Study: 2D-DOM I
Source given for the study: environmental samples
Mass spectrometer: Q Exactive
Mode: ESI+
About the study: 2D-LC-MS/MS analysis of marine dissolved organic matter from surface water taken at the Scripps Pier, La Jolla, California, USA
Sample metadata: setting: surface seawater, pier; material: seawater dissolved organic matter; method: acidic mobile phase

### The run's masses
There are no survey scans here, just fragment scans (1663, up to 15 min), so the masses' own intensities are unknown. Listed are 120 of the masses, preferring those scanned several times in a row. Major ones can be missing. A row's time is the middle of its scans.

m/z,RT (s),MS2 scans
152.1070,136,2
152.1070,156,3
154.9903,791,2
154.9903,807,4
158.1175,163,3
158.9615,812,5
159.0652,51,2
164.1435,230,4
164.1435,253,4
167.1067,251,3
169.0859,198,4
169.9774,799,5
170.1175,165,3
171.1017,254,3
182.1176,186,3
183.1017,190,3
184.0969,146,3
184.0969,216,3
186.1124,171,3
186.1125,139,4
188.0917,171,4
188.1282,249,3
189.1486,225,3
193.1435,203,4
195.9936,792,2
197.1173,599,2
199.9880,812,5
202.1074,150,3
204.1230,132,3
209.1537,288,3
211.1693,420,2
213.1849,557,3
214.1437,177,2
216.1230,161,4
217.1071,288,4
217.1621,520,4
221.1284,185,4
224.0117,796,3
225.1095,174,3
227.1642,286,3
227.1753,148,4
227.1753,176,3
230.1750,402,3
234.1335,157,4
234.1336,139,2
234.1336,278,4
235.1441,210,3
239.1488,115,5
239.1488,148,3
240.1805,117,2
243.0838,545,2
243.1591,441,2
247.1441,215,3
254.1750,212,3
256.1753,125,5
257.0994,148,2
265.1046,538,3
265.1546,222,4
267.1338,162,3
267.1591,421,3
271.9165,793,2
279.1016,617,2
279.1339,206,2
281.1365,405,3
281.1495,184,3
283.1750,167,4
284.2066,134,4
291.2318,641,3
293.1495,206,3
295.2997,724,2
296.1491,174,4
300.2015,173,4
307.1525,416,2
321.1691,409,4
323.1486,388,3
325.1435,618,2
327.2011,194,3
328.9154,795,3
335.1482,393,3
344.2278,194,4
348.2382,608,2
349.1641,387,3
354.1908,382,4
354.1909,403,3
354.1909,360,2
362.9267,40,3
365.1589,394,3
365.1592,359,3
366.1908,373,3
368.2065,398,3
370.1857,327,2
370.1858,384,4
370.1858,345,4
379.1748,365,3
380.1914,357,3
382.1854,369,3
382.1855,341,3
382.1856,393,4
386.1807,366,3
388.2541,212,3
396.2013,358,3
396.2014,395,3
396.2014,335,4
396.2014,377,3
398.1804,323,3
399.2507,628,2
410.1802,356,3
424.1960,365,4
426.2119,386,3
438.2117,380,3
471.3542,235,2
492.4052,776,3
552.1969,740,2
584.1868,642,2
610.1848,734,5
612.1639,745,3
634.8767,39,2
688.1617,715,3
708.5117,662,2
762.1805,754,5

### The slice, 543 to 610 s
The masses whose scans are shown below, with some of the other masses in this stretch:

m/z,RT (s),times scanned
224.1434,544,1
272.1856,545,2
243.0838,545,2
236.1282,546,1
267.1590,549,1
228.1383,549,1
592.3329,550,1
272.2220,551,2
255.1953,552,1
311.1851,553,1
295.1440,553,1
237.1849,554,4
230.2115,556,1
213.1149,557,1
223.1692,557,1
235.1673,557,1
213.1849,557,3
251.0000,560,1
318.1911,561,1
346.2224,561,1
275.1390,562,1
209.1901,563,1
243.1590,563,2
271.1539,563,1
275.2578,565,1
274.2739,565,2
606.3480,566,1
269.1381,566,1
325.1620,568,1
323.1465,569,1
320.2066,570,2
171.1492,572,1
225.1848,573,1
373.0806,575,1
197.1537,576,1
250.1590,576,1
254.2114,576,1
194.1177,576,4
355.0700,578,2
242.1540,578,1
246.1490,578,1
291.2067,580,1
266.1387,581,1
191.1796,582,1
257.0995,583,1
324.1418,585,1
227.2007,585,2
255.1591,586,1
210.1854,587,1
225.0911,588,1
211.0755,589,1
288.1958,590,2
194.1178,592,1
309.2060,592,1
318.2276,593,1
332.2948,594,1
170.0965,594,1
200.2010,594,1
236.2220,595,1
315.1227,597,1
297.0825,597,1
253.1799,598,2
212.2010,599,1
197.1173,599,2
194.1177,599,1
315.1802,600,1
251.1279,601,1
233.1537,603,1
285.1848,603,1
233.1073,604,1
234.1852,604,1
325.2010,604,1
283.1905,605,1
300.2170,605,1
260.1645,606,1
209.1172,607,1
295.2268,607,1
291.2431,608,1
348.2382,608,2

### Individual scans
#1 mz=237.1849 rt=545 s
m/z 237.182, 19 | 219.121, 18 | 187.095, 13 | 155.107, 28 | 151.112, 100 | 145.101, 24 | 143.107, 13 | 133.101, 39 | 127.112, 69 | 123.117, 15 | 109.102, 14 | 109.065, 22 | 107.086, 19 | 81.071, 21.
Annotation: The ion is C15H25O2+. Estimated probability 1.00.
Peaks: 81.071 C6H9+; 107.086 C8H11+; 109.065 C7H9O+; 109.102 C8H13+; 123.117 C9H15+; 127.112 C8H15O+; 133.101 C10H13+; 143.107 C8H15O2+ loss of C7H10; 151.112 C10H15O+ loss of C5H10O; 155.107 C9H15O2+ loss of C6H10

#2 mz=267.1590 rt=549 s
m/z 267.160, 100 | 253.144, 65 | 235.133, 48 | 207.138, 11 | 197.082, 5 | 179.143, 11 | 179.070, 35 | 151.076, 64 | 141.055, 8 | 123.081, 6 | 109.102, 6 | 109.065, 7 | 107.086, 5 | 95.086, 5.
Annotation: Likely formula C15H22O4 ([M+H]+, ion C15H23O4+). Estimated probability 0.98.
Peaks: 95.086 C7H11+; 107.086 C8H11+; 109.065 C7H9O+; 109.102 C8H13+; 123.081 C8H11O+; 141.055 C7H9O3+; 151.076 C9H11O2+; 179.070 C10H11O3+ loss of C5H12O; 179.143 C12H19O+ loss of C3H4O3; 197.082 C10H13O4+ loss of C5H10; 207.138 C13H19O2+ loss of C2H4O2; 235.133 C14H19O3+ loss of CH4O; 253.144 C14H21O4+ loss of CH2; 267.160 C15H23O4+ (precursor)

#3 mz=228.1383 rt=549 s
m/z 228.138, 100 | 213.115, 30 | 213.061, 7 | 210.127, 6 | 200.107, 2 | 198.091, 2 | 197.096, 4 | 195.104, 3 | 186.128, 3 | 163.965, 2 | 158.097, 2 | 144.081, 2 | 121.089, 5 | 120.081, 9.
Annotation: Likely formula C15H17NO ([M+H]+, ion C15H18NO+). Estimated probability 0.81.
Peaks: 120.081 C8H10N+; 121.089 C8H11N+•; 144.081 C10H10N+ loss of C5H8O; 158.097 C11H12N+ loss of C4H6O; 186.128 C13H16N+ loss of C2H2O; 197.096 C14H13O+ loss of CH5N; 198.091 C13H12NO+ loss of C2H6; 200.107 C13H14NO+ loss of C2H4; 213.115 C14H15NO+•; 228.138 C15H18NO+ (precursor)

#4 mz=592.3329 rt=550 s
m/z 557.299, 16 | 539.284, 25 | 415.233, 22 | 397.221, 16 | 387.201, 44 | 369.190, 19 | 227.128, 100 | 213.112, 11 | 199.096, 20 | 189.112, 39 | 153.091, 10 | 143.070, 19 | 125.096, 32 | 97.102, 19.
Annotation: Best ion formula, uncertain: C28H50NO12+.
Peaks: 97.102 C7H13+; 125.096 C8H13O+; 143.070 C7H11O3+; 153.091 C9H13O2+; 189.112 C9H17O4+; 199.096 C10H15O4+; 213.112 C11H17O4+; 227.128 C12H19O4+; 387.201 C19H31O8+; 415.233 C21H35O8+

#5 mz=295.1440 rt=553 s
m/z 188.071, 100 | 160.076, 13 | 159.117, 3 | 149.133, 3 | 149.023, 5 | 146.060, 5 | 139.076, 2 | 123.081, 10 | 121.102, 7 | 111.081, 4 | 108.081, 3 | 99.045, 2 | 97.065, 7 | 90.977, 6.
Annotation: Likely formula C18H18N2O2 ([M+H]+, ion C18H19N2O2+). Estimated probability 0.93.
Peaks: 97.065 C6H9O+; 121.102 C9H13+; 123.081 C8H11O+; 146.060 C9H8NO+; 160.076 C10H10NO+; 188.071 C11H10NO2+

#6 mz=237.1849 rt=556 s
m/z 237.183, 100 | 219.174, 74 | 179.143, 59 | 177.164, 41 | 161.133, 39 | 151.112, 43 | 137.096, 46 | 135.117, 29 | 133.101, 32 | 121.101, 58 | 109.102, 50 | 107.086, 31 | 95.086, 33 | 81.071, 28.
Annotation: The ion is C15H25O2+. Estimated probability 1.00.
Peaks: 81.071 C6H9+; 95.086 C7H11+; 107.086 C8H11+; 109.102 C8H13+; 121.101 C9H13+; 133.101 C10H13+; 135.117 C10H15+; 137.096 C9H13O+; 151.112 C10H15O+ loss of C5H10O; 161.133 C12H17+ loss of C3H8O2; 177.164 C13H21+ loss of C2H4O2; 179.143 C12H19O+ loss of C3H6O; 219.174 C15H23O+ loss of H2O; 237.183 C15H25O2+ (precursor)

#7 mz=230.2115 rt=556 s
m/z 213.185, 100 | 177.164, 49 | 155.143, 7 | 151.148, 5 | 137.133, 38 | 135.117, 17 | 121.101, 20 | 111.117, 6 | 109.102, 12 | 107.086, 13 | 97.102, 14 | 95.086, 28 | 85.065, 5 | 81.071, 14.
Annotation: The ion is C13H28NO2+. Estimated probability 1.00.
Peaks: 81.071 C6H9+; 85.065 C5H9O+; 95.086 C7H11+; 97.102 C7H13+; 107.086 C8H11+; 109.102 C8H13+; 111.117 C8H15+; 121.101 C9H13+; 135.117 C10H15+; 137.133 C10H17+; 151.148 C11H19+; 155.143 C10H19O+ loss of C3H9NO; 177.164 C13H21+ loss of 2 H2O + NH3; 213.185 C13H25O2+ loss of NH3

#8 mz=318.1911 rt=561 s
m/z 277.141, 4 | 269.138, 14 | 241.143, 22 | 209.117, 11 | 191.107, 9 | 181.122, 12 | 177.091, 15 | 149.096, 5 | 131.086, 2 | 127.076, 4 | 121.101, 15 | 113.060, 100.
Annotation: Likely formula C15H24O6 ([M+NH4]+, ion C15H28NO6+). Estimated probability 0.92.
Peaks: 113.060 C6H9O2+; 121.101 C9H13+; 149.096 C10H13O+; 181.122 C11H17O2+; 191.107 C12H15O2+; 209.117 C12H17O3+; 241.143 C13H21O4+ loss of C2H7NO2; 269.138 C14H21O5+

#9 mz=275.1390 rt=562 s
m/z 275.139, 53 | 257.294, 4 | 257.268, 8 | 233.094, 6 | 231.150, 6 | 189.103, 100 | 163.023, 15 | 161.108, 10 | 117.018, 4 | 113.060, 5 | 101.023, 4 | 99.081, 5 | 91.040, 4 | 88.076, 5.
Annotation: The ion is C15H19N2O3+. Estimated probability 0.99.
Peaks: 88.076 C4H10NO+; 99.081 C6H11O+; 101.023 C4H5O3+; 113.060 C6H9O2+; 161.108 C10H13N2+; 189.103 C11H13N2O+ loss of C4H6O2; 231.150 C14H19N2O+ loss of CO2; 275.139 C15H19N2O3+ (precursor)

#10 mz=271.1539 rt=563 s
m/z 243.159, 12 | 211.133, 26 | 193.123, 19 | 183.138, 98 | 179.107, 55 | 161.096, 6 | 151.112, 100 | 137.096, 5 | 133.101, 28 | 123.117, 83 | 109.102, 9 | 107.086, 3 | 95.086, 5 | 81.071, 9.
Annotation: Likely formula C14H22O5 ([M+H]+, ion C14H23O5+). Estimated probability 0.93.
Peaks: 81.071 C6H9+; 95.086 C7H11+; 109.102 C8H13+; 123.117 C9H15+; 133.101 C10H13+; 137.096 C9H13O+; 151.112 C10H15O+; 161.096 C11H13O+; 179.107 C11H15O2+ loss of C3H8O3; 183.138 C11H19O2+ loss of C3H4O3; 193.123 C12H17O2+ loss of C2H6O3; 211.133 C12H19O3+ loss of C2H4O2; 243.159 C13H23O4+ loss of CO

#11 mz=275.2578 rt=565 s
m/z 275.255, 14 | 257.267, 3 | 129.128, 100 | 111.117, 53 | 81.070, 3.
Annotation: The ion is C16H35O3+. Estimated probability 0.96.
Peaks: 111.117 C8H15+; 129.128 C8H17O+; 275.255 C16H35O3+ (precursor)

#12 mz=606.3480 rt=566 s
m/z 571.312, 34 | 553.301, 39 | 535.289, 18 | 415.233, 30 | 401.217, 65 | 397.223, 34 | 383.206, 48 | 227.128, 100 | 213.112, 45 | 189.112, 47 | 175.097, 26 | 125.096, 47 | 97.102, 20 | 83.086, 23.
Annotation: Best ion formula, uncertain: C29H52NO12+.
Peaks: 83.086 C6H11+; 97.102 C7H13+; 125.096 C8H13O+; 175.097 C8H15O4+; 189.112 C9H17O4+; 213.112 C11H17O4+; 227.128 C12H19O4+; 383.206 C20H31O7+; 397.223 C21H33O7+; 401.217 C20H33O8+; 415.233 C21H35O8+; 553.301 C29H45O10+ loss of 2 H2O + NH3; 571.312 C29H47O11+ loss of H2O + NH3

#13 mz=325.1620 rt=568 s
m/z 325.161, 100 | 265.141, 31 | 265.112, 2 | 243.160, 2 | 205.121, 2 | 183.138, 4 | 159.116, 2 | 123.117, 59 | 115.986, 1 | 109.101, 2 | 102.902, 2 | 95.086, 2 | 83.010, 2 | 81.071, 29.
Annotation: Likely formula C15H26O6 ([M+Na]+, ion C15H26NaO6+). Estimated probability 0.97. Likely class: Carboxylic acids and derivatives.
Ranked candidates for C15H26O6 [M+Na]+: 0.05 (3,6-diacetyloxy-2,4-dimethylheptyl) acetate, CC(=O)OCC(C)C(OC(C)=O)C(C)CC(C)OC(C)=O; 0.04 [(3R,4S,6R)-4,6-diacetyloxy-7-methyloctan-3-yl] acetate, CCC(OC(C)=O)C(CC(OC(C)=O)C(C)C)OC(C)=O; 0.03 CCCCCC(OC(C)=O)C(CCOC(C)=O)OC(C)=O (in silico); 0.88 none of these
Peaks: 81.071 C6H9+; 123.117 C9H15+; 183.138 C11H19O2+; 243.160 C13H23O4+ loss of C2H3NaO2; 265.141 C13H22NaO4+ loss of C2H4O2; 325.161 C15H26NaO6+ (precursor)

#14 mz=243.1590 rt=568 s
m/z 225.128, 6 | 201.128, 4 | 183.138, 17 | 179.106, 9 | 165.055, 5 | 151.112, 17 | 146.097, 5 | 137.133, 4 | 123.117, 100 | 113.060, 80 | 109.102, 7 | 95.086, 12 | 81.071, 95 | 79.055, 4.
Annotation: Likely formula C13H22O4 ([M+H]+, ion C13H23O4+). Estimated probability 0.98.
Peaks: 79.055 C6H7+; 81.071 C6H9+; 95.086 C7H11+; 109.102 C8H13+; 113.060 C6H9O2+; 123.117 C9H15+; 151.112 C10H15O+ loss of C3H8O3; 179.106 C11H15O2+; 183.138 C11H19O2+ loss of C2H4O2

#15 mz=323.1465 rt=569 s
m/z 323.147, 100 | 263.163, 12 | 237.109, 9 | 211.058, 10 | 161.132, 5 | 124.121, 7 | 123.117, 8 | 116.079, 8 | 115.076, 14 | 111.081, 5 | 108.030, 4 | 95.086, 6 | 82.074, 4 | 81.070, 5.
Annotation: Best ion formula, uncertain: C15H24NaO6+. This ion alone may not settle the call. Estimated probability 0.90.
Peaks: 81.070 C6H9+; 95.086 C7H11+; 111.081 C7H11O+; 115.076 C6H11O2+; 123.117 C9H15+; 161.132 C12H17+; 211.058 C8H12NaO5+; 237.109 C11H18NaO4+ loss of C4H6O2; 323.147 C15H24NaO6+ (precursor)

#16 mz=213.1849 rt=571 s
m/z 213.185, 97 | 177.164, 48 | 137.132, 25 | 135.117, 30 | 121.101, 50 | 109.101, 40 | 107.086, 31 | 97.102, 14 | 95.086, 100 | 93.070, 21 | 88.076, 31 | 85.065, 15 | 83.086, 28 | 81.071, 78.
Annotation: Likely formula C13H24O2 ([M+H]+, ion C13H25O2+). Estimated probability 0.90.
Peaks: 81.071 C6H9+; 83.086 C6H11+; 85.065 C5H9O+; 93.070 C7H9+; 95.086 C7H11+; 97.102 C7H13+; 107.086 C8H11+; 109.101 C8H13+; 135.117 C10H15+; 137.132 C10H17+ loss of C3H8O2; 177.164 C13H21+ loss of 2 H2O; 213.185 C13H25O2+ (precursor)

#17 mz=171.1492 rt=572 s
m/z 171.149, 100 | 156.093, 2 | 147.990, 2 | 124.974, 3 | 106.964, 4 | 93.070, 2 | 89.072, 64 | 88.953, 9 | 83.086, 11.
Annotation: Likely formula C9H18N2O ([M+H]+, ion C9H19N2O+). Estimated probability 0.92.
Ranked candidates for C9H18N2O [M+H]+: 0.06 2-amino-N-cyclohexylpropanamide, CC(N)C(=O)NC1CCCCC1; 0.04 2-(methylamino)-N-(1-methylcyclopentyl)acetamide, CNCC(=O)NC1(C)CCCC1; 0.04 1-Cyclohexyl-3-ethylurea, CCNC(=O)NC1CCCCC1; 0.86 none of these
Peaks: 83.086 C6H11+ loss of C3H8N2O; 89.072 C3H9N2O+ loss of C6H10; 171.149 C9H19N2O+ (precursor)

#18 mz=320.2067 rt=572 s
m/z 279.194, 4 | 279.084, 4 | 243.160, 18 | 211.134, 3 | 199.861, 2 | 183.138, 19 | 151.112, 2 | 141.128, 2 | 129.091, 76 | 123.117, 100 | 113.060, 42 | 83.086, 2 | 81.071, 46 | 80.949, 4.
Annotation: Comes out with scan 13, and the two masses fit one molecule, C15H26O6, as [M+Na]+ there and [M+NH4]+ here. That would make the ion C15H30NO6+.
Peaks: 81.071 C6H9+; 113.060 C6H9O2+; 123.117 C9H15+; 129.091 C7H13O2+; 183.138 C11H19O2+; 243.160 C13H23O4+ loss of C2H7NO2

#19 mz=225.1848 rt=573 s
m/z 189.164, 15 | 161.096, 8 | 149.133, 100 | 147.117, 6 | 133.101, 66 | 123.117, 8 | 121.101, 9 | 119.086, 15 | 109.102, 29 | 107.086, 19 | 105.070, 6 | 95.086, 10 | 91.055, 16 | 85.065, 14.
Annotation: Likely formula C14H24O2 ([M+H]+, ion C14H25O2+). Estimated probability 0.73.
Peaks: 85.065 C5H9O+; 91.055 C7H7+; 95.086 C7H11+; 105.070 C8H9+; 107.086 C8H11+; 109.102 C8H13+; 119.086 C9H11+; 121.101 C9H13+; 123.117 C9H15+; 147.117 C11H15+; 149.133 C11H17+ loss of C3H8O2; 189.164 C14H21+ loss of 2 H2O

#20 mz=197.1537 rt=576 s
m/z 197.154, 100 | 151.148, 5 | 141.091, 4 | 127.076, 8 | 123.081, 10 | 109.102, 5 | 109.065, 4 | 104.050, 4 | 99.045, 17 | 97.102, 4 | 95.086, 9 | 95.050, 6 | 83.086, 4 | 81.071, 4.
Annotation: The ion is C12H21O2+. Estimated probability 1.00.
Peaks: 81.071 C6H9+; 83.086 C6H11+; 95.050 C6H7O+; 95.086 C7H11+; 97.102 C7H13+; 99.045 C5H7O2+ loss of C7H14; 109.065 C7H9O+ loss of C5H12O; 109.102 C8H13+ loss of C4H8O2; 123.081 C8H11O+ loss of C4H10O; 127.076 C7H11O2+ loss of C5H10; 141.091 C8H13O2+ loss of C4H8; 151.148 C11H19+ loss of CH2O2; 197.154 C12H21O2+ (precursor)

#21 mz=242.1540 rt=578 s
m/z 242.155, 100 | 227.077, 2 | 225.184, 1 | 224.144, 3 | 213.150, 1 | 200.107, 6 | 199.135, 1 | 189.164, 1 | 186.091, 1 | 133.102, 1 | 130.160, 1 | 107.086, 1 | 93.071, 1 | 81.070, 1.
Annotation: The ion is C16H20NO+. Estimated probability 0.95.
Peaks: 81.070 C6H9+; 93.071 C7H9+; 107.086 C8H11+; 133.102 C10H13+; 186.091 C12H12NO+ loss of C4H8; 200.107 C13H14NO+ loss of C3H6; 224.144 C16H18N+ loss of H2O; 242.155 C16H20NO+ (precursor)

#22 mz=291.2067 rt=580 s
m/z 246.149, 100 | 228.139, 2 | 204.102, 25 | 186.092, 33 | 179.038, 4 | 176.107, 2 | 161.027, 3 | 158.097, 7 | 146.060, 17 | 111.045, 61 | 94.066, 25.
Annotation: C17H27N2O2+ fits the precursor's mass; [M+H]+ of C17H26N2O2. Structure not assigned.
Peaks: 94.066 C6H8N+; 111.045 C6H7O2+; 146.060 C9H8NO+; 158.097 C11H12N+; 204.102 C12H14NO2+ loss of C5H13N; 246.149 C15H20NO2+ loss of C2H7N

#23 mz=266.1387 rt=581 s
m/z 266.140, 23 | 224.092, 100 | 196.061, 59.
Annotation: The ion is C14H20NO4+. Estimated probability 0.99.
Peaks: 196.061 C9H10NO4+ loss of C5H10; 224.092 C11H14NO4+ loss of C3H6; 266.140 C14H20NO4+ (precursor)

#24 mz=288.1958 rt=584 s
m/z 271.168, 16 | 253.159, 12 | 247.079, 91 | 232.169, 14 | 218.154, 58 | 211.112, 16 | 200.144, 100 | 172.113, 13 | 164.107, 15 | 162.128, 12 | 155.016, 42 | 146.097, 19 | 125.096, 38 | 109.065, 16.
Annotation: The ion is C18H26NO2+. Estimated probability 0.99.
Peaks: 109.065 C7H9O+; 125.096 C8H13O+; 146.097 C10H12N+; 162.128 C11H16N+; 164.107 C10H14NO+; 172.113 C12H14N+; 200.144 C14H18N+ loss of C4H8O2; 211.112 C15H15O+; 218.154 C14H20NO+ loss of C4H6O; 232.169 C15H22NO+ loss of C3H4O; 253.159 C18H21O+ loss of H2O + NH3

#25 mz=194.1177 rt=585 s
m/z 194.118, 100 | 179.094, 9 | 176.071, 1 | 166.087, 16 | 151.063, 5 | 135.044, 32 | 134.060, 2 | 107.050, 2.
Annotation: The ion is C11H16NO2+. Estimated probability 1.00.
Ranked candidates: 0.24 Ethyl 4-(dimethylamino)benzoate, CCOC(=O)c1ccc(N(C)C)cc1 as [M+H]+; 0.07 2-ethoxy-4-[1-hydroxy-2-(methylamino)ethyl]phenol, CCOc1cc(C(O)CNC)ccc1O as [M+H-H2O]+; 0.69 none of these
Peaks: 107.050 C7H7O+ loss of C4H9NO; 134.060 C8H8NO+ loss of C3H8O; 135.044 C8H7O2+ loss of C3H9N; 151.063 C8H9NO2+•; 166.087 C9H12NO2+ loss of C2H4; 179.094 C10H13NO2+•; 194.118 C11H16NO2+ (precursor)

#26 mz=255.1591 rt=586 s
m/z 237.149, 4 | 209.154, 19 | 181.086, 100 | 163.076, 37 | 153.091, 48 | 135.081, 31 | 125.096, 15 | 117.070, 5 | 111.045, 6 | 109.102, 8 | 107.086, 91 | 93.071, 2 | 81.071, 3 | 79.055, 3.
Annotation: Likely formula C14H22O4 ([M+H]+, ion C14H23O4+). Estimated probability 0.96.
Peaks: 107.086 C8H11+; 109.102 C8H13+; 111.045 C6H7O2+; 117.070 C9H9+; 125.096 C8H13O+; 135.081 C9H11O+; 153.091 C9H13O2+; 181.086 C10H13O3+ loss of C4H10O; 209.154 C13H21O2+ loss of CH2O2

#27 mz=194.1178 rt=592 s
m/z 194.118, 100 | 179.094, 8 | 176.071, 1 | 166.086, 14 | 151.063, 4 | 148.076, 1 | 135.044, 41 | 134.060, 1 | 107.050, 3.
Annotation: The ion is C11H16NO2+. Estimated probability 1.00.
Ranked candidates: 0.24 Ethyl 4-(dimethylamino)benzoate, CCOC(=O)c1ccc(N(C)C)cc1 as [M+H]+; 0.07 2-ethoxy-4-[1-hydroxy-2-(methylamino)ethyl]phenol, CCOc1cc(C(O)CNC)ccc1O as [M+H-H2O]+; 0.69 none of these
Peaks: 107.050 C7H7O+ loss of C4H9NO; 135.044 C8H7O2+ loss of C3H9N; 166.086 C9H12NO2+ loss of C2H4; 179.094 C10H13NO2+•; 194.118 C11H16NO2+ (precursor)

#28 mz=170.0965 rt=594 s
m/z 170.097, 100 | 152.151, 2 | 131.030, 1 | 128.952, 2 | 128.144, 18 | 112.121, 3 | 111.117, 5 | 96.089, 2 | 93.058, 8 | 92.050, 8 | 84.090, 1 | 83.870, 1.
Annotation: Best ion formula, uncertain: C12H12N+. This spectrum alone may not be enough to confirm it.

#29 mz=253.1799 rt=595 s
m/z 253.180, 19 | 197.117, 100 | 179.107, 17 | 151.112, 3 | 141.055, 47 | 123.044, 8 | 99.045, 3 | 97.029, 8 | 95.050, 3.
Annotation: Likely formula C15H24O3 ([M+H]+, ion C15H25O3+). Estimated probability 0.94.
Ranked candidates for C15H24O3 [M+H]+: 0.09 5,7-ditert-butyl-8-oxabicyclo[3.2.1]octane-3,6-dione, CC(C)(C)C1C(=O)C2(C(C)(C)C)CC(=O)CC1O2; 0.04 CC(C)(C)CC(=O)C=CC=CC(=O)OC(C)(C)C (in silico); 0.87 none of these
Peaks: 97.029 C5H5O2+; 123.044 C7H7O2+; 141.055 C7H9O3+; 179.107 C11H15O2+ loss of C4H10O; 197.117 C11H17O3+ loss of C4H8; 253.180 C15H25O3+ (precursor)

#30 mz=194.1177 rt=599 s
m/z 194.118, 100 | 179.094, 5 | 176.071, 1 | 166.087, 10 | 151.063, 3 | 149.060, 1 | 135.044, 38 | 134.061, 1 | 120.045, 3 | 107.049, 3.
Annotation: The ion is C11H16NO2+. Estimated probability 1.00.
Ranked candidates: 0.24 Ethyl 4-(dimethylamino)benzoate, CCOC(=O)c1ccc(N(C)C)cc1 as [M+H]+; 0.07 2-ethoxy-4-[1-hydroxy-2-(methylamino)ethyl]phenol, CCOc1cc(C(O)CNC)ccc1O as [M+H-H2O]+; 0.69 none of these
Peaks: 107.049 C7H7O+ loss of C4H9NO; 120.045 C7H6NO+ loss of C4H10O; 135.044 C8H7O2+ loss of C3H9N; 166.087 C9H12NO2+ loss of C2H4; 179.094 C10H13NO2+•; 194.118 C11H16NO2+ (precursor)

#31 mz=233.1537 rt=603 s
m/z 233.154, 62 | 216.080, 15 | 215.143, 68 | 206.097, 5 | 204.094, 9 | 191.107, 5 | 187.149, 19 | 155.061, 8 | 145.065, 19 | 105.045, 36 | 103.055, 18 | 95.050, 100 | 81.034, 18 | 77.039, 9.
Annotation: Likely formula C15H20O2 ([M+H]+, ion C15H21O2+). Estimated probability 0.77.
Peaks: 77.039 C6H5+; 81.034 C5H5O+; 95.050 C6H7O+; 103.055 C8H7+; 145.065 C10H9O+ loss of C5H12O; 187.149 C14H19+ loss of CH2O2; 191.107 C12H15O2+ loss of C3H6; 215.143 C15H19O+ loss of H2O; 233.154 C15H21O2+ (precursor)

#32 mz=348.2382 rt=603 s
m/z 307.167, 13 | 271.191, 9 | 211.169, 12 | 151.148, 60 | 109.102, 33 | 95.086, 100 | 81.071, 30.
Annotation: Likely formula C17H30O6 ([M+NH4]+, ion C17H34NO6+). Estimated probability 0.99.
Ranked candidates for C17H30O6 [M+NH4]+: 0.11 (3,7-diacetyloxy-2,8-dimethylnonan-5-yl) acetate, CC(=O)OC(CC(OC(C)=O)C(C)C)CC(OC(C)=O)C(C)C; 0.04 2,2-bis(acetyloxymethyl)nonyl acetate, CCCCCCCC(COC(C)=O)(COC(C)=O)COC(C)=O; 0.85 none of these
Peaks: 81.071 C6H9+; 95.086 C7H11+; 109.102 C8H13+; 151.148 C11H19+; 211.169 C13H23O2+; 271.191 C15H27O4+ loss of C2H7NO2

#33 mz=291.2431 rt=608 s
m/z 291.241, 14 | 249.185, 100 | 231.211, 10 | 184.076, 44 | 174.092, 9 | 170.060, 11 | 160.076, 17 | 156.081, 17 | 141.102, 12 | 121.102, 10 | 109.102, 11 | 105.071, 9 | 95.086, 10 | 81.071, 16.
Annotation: Small ions: 141.102 C7H13N2O+, 121.102 C9H13+, 109.102 C8H13+, 95.086 C7H11+.

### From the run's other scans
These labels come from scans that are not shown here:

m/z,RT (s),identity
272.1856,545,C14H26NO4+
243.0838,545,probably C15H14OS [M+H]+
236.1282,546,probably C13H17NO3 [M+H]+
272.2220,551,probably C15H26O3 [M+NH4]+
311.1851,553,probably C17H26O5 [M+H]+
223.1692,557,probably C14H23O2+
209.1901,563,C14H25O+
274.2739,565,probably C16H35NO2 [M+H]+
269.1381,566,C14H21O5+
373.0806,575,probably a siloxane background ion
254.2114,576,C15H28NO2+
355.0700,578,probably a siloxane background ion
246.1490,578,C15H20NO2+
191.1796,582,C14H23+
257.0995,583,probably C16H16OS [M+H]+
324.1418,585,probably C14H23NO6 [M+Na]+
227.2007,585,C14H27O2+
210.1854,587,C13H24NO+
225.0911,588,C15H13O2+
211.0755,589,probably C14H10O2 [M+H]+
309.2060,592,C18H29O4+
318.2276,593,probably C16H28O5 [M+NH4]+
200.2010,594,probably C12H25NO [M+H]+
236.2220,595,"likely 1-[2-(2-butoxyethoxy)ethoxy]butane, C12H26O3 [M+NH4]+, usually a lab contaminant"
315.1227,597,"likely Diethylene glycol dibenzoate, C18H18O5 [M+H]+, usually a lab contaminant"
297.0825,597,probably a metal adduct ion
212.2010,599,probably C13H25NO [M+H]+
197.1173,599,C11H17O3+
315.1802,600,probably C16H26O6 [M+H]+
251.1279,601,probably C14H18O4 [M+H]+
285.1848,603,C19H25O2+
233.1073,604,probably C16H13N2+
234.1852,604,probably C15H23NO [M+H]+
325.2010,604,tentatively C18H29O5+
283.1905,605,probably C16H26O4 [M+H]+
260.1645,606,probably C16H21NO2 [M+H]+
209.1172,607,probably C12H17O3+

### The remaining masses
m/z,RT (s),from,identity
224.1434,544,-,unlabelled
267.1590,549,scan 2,probably C15H22O4 [M+H]+
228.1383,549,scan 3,probably C15H17NO [M+H]+
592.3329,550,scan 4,tentatively C28H50NO12+
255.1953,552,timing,probably [M+H]+ of the molecule that gives 272.2220 (C15H26O3)
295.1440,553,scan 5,probably C18H18N2O2 [M+H]+
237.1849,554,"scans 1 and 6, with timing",probably [M+H-H2O]+ of the molecule that gives 272.2220 (C15H26O3)
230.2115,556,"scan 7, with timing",probably [M+NH4]+ of the molecule that gives 213.1849 (C13H24O2)
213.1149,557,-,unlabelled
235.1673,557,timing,probably [M+Na]+ of the molecule that gives 213.1849 (C13H24O2)
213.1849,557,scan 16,probably C13H24O2 [M+H]+
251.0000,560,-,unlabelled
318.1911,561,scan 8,probably C15H24O6 [M+NH4]+
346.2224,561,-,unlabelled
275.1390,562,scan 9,C15H19N2O3+
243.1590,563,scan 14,probably C13H22O4 [M+H]+
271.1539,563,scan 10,probably C14H22O5 [M+H]+
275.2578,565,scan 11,C16H35O3+
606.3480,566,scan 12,tentatively C29H52NO12+
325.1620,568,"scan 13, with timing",probably [M+Na]+ of the molecule that gives 320.2066 (C15H26O6)
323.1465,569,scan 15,tentatively C15H24NaO6+
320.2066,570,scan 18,probably C15H26O6 [M+NH4]+
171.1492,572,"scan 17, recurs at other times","probably C9H18N2O [M+H]+ (perhaps background, or a peak's tail)"
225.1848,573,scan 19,probably C14H24O2 [M+H]+
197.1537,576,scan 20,C12H21O2+
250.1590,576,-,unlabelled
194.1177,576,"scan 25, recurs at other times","C11H16NO2+ (perhaps background, or a peak's tail)"
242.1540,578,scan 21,C16H20NO+
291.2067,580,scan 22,probably C17H26N2O2 [M+H]+
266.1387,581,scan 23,C14H20NO4+
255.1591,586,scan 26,probably C14H22O4 [M+H]+
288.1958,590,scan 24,C18H26NO2+
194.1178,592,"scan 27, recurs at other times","C11H16NO2+ (perhaps background, or a peak's tail)"
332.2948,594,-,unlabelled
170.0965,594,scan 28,tentatively C12H12N+
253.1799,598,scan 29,probably C15H24O3 [M+H]+
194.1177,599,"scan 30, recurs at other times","C11H16NO2+ (perhaps background, or a peak's tail)"
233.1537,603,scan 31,probably C15H20O2 [M+H]+
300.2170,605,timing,probably [M+NH4]+ of the molecule that gives 283.1905 (C16H26O4)
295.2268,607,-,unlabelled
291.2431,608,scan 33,unlabelled
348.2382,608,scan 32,probably C17H30O6 [M+NH4]+

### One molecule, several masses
- At 551 s, 3 masses probably come from one molecule, C15H26O3: 272.2220 [M+NH4]+, 255.1953 [M+H]+ and 237.1849 [M+H-H2O]+.
- At 557 s, 3 masses probably come from one molecule, C13H24O2: 213.1849 [M+H]+, 235.1673 [M+Na]+ and 230.2115 [M+NH4]+.
- At 570 s, 2 masses probably come from one molecule, C15H26O6: 320.2066 [M+NH4]+ and 325.1620 [M+Na]+.
- At 605 s, 2 masses probably come from one molecule, C16H26O4: 283.1905 [M+H]+ and 300.2170 [M+NH4]+.